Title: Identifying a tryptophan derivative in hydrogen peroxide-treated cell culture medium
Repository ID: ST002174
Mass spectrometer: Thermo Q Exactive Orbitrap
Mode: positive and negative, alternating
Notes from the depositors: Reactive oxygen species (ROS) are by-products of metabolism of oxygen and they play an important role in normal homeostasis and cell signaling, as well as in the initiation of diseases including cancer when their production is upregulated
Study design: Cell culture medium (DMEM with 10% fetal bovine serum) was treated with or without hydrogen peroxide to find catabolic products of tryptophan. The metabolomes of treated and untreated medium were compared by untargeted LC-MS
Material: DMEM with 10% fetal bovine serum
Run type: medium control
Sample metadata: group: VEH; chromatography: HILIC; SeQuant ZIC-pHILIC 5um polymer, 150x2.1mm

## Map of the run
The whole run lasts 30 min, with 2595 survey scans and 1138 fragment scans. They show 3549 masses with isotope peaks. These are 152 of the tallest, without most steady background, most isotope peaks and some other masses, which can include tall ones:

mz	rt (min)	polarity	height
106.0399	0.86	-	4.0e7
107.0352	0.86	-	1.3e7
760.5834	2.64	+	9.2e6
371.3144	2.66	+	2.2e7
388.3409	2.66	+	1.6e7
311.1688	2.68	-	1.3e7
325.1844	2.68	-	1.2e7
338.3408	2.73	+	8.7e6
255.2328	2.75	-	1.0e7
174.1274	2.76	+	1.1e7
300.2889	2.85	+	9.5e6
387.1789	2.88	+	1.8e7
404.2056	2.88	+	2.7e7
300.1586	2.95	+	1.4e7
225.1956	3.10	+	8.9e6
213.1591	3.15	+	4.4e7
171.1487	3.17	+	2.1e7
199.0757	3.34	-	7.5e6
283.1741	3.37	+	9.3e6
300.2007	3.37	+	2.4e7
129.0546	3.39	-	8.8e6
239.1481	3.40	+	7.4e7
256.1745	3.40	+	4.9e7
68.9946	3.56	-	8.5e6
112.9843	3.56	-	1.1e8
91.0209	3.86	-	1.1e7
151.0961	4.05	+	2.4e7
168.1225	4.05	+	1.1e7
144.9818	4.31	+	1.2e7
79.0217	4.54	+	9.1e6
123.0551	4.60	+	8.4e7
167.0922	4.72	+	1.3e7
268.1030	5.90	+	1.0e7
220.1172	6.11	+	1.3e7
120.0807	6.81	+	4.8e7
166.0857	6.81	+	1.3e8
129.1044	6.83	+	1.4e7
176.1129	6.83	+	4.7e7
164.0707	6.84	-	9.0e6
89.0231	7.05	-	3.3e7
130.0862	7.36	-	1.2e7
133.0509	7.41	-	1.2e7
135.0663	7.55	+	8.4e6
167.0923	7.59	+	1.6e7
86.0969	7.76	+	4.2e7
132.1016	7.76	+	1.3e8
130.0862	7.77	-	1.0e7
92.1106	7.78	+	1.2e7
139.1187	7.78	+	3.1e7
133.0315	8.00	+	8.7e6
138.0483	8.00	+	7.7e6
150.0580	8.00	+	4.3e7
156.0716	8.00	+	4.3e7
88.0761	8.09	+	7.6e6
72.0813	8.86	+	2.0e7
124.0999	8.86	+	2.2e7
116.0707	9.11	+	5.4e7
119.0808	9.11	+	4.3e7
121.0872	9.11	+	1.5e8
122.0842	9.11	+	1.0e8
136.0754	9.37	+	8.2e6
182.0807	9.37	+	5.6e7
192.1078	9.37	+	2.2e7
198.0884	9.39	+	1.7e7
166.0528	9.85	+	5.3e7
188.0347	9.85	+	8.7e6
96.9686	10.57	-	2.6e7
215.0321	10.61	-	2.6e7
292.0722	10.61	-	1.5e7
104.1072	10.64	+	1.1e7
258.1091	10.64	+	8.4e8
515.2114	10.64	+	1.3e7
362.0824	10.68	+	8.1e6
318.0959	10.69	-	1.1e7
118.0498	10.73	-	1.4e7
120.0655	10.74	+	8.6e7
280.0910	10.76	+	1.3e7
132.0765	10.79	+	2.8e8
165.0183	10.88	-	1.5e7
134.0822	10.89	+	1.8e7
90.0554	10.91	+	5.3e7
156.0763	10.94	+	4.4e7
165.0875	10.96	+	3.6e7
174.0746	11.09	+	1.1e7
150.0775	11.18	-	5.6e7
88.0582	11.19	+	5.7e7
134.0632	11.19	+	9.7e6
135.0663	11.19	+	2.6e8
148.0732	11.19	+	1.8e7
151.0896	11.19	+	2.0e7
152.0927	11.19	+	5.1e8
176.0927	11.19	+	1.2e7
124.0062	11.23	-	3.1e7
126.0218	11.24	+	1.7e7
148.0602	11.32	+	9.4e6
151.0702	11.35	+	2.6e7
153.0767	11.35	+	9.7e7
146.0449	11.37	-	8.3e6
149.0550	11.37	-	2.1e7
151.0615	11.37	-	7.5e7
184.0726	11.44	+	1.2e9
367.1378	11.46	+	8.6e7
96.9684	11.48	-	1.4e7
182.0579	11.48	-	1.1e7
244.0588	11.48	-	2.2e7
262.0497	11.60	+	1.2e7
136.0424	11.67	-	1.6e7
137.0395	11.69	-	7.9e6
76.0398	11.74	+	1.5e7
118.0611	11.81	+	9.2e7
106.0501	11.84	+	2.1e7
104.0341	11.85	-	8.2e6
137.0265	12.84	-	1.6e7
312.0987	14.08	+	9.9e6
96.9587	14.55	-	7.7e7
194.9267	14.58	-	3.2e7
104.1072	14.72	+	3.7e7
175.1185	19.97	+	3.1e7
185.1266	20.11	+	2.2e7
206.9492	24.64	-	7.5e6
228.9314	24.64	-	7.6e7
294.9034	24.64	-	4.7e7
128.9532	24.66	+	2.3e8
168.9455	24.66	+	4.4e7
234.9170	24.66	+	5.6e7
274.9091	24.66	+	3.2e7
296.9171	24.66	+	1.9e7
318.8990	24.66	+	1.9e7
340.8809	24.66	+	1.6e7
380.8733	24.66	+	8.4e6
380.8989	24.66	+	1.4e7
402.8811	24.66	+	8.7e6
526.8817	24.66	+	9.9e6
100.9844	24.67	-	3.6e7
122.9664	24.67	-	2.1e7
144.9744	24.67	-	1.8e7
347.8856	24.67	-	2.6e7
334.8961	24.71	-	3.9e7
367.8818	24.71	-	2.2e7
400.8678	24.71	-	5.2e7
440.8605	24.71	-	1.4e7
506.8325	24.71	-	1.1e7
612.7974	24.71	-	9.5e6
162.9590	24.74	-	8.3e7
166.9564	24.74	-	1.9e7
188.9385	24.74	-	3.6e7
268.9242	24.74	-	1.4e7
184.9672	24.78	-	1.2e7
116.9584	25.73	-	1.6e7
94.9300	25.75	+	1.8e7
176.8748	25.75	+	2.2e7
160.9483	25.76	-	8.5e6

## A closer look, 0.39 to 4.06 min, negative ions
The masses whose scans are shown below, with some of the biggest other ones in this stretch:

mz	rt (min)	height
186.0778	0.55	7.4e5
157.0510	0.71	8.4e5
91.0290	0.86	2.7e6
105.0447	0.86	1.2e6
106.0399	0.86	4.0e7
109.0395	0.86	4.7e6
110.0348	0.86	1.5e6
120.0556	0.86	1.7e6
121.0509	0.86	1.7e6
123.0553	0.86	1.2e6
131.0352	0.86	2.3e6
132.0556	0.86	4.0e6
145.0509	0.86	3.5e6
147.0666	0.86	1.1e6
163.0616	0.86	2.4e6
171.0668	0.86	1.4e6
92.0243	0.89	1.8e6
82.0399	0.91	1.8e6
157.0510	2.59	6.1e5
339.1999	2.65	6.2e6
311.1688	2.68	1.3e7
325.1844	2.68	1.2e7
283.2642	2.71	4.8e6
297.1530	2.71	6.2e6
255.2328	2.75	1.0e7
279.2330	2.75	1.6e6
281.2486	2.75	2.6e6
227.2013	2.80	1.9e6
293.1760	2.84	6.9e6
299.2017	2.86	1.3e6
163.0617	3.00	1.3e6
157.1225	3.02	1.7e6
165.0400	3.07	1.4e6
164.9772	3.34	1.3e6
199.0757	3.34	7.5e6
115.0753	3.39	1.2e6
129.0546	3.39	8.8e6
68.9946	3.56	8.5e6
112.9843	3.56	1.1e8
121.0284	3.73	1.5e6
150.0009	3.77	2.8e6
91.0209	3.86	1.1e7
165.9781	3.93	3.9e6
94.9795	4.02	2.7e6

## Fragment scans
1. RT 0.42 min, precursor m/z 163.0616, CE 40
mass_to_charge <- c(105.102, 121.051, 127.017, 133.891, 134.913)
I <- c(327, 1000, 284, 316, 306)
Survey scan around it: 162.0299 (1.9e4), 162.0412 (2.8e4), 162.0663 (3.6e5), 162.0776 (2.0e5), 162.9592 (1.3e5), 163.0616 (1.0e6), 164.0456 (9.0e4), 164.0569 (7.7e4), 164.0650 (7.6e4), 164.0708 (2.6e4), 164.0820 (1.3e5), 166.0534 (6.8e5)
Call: The ion is C7H7N4O-. A better scan would help confirm this.

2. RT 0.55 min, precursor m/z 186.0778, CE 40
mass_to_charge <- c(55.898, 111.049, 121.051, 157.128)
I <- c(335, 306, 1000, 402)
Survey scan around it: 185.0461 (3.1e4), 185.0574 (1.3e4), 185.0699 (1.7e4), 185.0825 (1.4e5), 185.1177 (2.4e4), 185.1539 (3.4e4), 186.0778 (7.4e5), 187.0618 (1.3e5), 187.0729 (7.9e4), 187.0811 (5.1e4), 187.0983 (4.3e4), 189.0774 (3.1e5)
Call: The ion is C9H8N5-. A better scan would help confirm this. Much of the strong signal is not assigned to this ion.

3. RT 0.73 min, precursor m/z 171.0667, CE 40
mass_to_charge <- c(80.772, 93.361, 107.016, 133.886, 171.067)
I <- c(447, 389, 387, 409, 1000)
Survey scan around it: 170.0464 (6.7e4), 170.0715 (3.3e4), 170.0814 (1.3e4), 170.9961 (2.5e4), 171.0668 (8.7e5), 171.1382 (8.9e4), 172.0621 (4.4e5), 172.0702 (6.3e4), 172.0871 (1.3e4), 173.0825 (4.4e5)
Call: The ion is C9H7N4-. A better scan would help confirm this. Much of the strong signal is not assigned to this ion.

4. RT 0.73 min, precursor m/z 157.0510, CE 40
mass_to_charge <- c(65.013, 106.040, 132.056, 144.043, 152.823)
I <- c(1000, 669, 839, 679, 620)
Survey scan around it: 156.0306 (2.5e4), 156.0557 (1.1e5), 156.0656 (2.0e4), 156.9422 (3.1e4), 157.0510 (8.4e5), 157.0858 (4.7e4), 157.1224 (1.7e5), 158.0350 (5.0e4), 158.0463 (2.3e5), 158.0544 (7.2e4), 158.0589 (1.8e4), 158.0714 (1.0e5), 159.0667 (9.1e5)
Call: Ion formula probably C8H5N4-. A better scan would help confirm this.

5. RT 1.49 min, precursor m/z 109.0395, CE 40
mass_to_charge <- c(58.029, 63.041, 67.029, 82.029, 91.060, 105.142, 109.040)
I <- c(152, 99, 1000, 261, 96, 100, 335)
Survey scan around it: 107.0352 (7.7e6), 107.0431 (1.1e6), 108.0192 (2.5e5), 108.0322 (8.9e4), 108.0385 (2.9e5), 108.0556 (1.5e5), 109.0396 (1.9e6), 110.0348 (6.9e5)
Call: Neutral losses: HCN to 82.029, C2H2O to 67.029. Formula: undetermined. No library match.

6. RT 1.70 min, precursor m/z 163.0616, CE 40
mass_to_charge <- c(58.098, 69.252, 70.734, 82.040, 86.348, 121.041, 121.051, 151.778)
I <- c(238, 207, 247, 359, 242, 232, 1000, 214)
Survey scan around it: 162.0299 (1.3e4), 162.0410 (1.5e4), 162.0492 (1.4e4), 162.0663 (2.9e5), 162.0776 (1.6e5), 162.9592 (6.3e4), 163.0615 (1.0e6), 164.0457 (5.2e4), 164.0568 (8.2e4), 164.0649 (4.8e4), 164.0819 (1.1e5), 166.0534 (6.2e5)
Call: The ion is C7H7N4O-. A better scan would help confirm this.

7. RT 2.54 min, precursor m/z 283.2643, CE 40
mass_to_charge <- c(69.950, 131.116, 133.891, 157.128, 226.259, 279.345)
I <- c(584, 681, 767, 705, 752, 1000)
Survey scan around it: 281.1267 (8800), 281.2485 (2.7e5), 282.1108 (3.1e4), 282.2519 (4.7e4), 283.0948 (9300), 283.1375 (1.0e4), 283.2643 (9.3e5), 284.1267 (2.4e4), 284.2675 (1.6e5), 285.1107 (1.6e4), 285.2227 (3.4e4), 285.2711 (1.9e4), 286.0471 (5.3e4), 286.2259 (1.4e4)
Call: Ion formula probably C18H35O2-. A better scan would help confirm this. Much of the strong signal is not assigned to this ion.

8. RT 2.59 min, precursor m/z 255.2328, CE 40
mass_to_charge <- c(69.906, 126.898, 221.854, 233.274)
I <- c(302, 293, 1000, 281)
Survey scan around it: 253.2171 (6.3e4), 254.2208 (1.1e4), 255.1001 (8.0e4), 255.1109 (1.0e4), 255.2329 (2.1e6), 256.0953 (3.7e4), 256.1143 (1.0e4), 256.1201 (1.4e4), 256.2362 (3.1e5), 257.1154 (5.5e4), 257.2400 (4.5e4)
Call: Ion formula probably C16H31O2-. Much of the strong signal is not assigned to this ion.

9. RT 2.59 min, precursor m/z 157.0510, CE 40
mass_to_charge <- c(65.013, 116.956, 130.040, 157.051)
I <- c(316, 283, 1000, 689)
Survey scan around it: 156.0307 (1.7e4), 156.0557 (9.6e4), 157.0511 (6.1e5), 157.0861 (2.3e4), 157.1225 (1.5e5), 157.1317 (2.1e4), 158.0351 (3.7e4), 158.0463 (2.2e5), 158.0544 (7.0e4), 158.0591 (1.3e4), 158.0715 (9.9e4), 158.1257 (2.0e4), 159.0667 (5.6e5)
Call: Ion formula probably C8H5N4-. A better scan would help confirm this.

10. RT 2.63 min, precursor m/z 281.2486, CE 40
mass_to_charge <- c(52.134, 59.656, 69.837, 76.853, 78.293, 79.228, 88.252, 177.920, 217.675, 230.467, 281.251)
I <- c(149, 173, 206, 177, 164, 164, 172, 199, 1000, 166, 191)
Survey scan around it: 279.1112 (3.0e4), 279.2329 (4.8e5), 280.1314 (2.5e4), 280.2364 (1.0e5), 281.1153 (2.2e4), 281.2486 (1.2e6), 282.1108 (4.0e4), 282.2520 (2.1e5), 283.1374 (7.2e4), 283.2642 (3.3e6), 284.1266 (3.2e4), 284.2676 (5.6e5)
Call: Ion formula probably C18H33O2-. A better scan would help confirm this. Much of the strong signal is not assigned to this ion.

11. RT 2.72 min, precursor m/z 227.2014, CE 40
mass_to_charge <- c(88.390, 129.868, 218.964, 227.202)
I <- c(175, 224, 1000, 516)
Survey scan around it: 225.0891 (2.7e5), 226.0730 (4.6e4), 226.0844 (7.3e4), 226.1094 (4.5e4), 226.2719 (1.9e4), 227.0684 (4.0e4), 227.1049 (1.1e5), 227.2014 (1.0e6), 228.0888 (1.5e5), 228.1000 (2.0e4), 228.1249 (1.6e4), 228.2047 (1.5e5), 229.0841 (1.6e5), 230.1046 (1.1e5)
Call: The ion is C14H27O2-. A better scan would help confirm this. Much of the strong signal is not assigned to this ion.

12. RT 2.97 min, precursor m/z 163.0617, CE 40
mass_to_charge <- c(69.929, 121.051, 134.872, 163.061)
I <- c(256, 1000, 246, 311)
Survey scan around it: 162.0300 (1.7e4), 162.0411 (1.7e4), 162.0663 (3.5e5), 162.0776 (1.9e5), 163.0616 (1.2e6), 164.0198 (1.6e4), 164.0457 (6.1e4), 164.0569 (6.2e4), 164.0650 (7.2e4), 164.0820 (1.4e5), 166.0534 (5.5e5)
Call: The ion is C7H7N4O-. A better scan would help confirm this.

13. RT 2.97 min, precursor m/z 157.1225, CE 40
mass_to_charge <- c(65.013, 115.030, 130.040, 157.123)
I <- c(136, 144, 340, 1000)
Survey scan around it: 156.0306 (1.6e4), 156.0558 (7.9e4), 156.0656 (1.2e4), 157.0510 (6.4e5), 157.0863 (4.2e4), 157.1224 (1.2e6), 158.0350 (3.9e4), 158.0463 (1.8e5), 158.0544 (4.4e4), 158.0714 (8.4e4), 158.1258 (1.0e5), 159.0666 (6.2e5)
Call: Ion C9H17O2-, likely [M-H]- of C9H18O2; structure open.

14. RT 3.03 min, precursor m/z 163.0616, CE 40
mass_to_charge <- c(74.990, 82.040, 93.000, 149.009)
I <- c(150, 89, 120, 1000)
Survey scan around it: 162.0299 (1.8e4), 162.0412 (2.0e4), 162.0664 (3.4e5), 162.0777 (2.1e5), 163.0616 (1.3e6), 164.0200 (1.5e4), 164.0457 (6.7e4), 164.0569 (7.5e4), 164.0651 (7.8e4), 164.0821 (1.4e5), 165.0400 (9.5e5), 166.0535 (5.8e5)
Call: The ion is C7H7N4O-. A better scan would help confirm this. Much of the strong signal is not assigned to this ion.

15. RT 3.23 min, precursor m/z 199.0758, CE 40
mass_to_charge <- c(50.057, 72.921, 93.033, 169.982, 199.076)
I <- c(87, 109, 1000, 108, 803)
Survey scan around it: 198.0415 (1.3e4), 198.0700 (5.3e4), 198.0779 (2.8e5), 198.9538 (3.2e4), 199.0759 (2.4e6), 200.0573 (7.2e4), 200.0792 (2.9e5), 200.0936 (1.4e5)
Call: Ion formula probably C13H11O2-.

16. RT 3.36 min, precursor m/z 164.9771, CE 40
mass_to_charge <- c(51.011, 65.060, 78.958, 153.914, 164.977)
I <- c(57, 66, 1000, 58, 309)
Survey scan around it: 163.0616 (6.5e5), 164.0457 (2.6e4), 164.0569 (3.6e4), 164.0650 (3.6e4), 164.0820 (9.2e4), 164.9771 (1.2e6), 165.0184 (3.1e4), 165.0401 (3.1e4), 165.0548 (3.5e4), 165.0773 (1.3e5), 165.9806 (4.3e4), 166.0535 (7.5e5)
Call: Reads as inorganic or metal-containing ion.

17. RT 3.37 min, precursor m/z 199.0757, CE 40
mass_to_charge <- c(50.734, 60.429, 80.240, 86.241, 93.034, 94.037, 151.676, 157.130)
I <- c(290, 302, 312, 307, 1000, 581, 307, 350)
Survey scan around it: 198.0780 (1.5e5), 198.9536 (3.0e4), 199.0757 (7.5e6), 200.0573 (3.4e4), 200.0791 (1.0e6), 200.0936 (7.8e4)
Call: The ion is C13H11O2-. A better scan would help confirm this. Much of the strong signal is not assigned to this ion.

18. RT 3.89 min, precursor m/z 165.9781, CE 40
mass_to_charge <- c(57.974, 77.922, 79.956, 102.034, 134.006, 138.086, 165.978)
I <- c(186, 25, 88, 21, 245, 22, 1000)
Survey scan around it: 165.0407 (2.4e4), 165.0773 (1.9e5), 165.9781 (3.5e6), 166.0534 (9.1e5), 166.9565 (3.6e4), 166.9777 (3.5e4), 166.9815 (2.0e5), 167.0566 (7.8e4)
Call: The ion is C7H4NS2-. A better scan would help confirm this.

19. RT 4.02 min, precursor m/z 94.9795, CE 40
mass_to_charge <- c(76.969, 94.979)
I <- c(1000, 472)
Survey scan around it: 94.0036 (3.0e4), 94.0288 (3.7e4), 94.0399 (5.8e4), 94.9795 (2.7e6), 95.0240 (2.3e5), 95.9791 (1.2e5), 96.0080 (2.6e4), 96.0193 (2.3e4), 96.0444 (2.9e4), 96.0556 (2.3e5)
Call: Reads as inorganic or metal-containing ion.

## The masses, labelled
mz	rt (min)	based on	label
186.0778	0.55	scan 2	probably C9H8N5- (the spectrum may be mixed)
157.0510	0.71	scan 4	tentatively C8H5N4-
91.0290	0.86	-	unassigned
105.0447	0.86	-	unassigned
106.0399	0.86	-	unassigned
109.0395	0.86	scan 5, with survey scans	probably an isotope peak of 106.0399
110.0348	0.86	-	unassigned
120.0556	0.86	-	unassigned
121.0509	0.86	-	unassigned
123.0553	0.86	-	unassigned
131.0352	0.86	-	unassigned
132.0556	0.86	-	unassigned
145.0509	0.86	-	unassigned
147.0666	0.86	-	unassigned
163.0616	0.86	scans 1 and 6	probably C7H7N4O-
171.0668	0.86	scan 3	probably C9H7N4- (the spectrum may be mixed)
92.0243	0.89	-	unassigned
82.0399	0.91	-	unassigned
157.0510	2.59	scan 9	tentatively C8H5N4-
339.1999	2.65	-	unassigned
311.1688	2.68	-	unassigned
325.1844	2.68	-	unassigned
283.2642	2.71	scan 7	tentatively C18H35O2- (the spectrum may be mixed)
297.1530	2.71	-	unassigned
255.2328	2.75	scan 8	tentatively C16H31O2- (the spectrum may be mixed)
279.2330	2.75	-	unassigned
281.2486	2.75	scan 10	tentatively C18H33O2- (the spectrum may be mixed)
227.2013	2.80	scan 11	probably C14H27O2- (the spectrum may be mixed)
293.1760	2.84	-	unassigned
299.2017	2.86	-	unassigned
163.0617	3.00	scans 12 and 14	probably C7H7N4O-
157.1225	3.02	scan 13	probably C9H18O2 [M-H]-
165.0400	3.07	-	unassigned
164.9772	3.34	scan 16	probably an inorganic or metal-containing ion
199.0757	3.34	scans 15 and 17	tentatively C13H11O2-
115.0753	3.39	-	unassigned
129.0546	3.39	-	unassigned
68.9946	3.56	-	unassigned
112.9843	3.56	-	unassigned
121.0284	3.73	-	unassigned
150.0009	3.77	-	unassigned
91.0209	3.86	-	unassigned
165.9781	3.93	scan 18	probably C7H4NS2-
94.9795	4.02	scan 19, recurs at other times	probably an inorganic or metal-containing ion (perhaps background, or a peak's tail)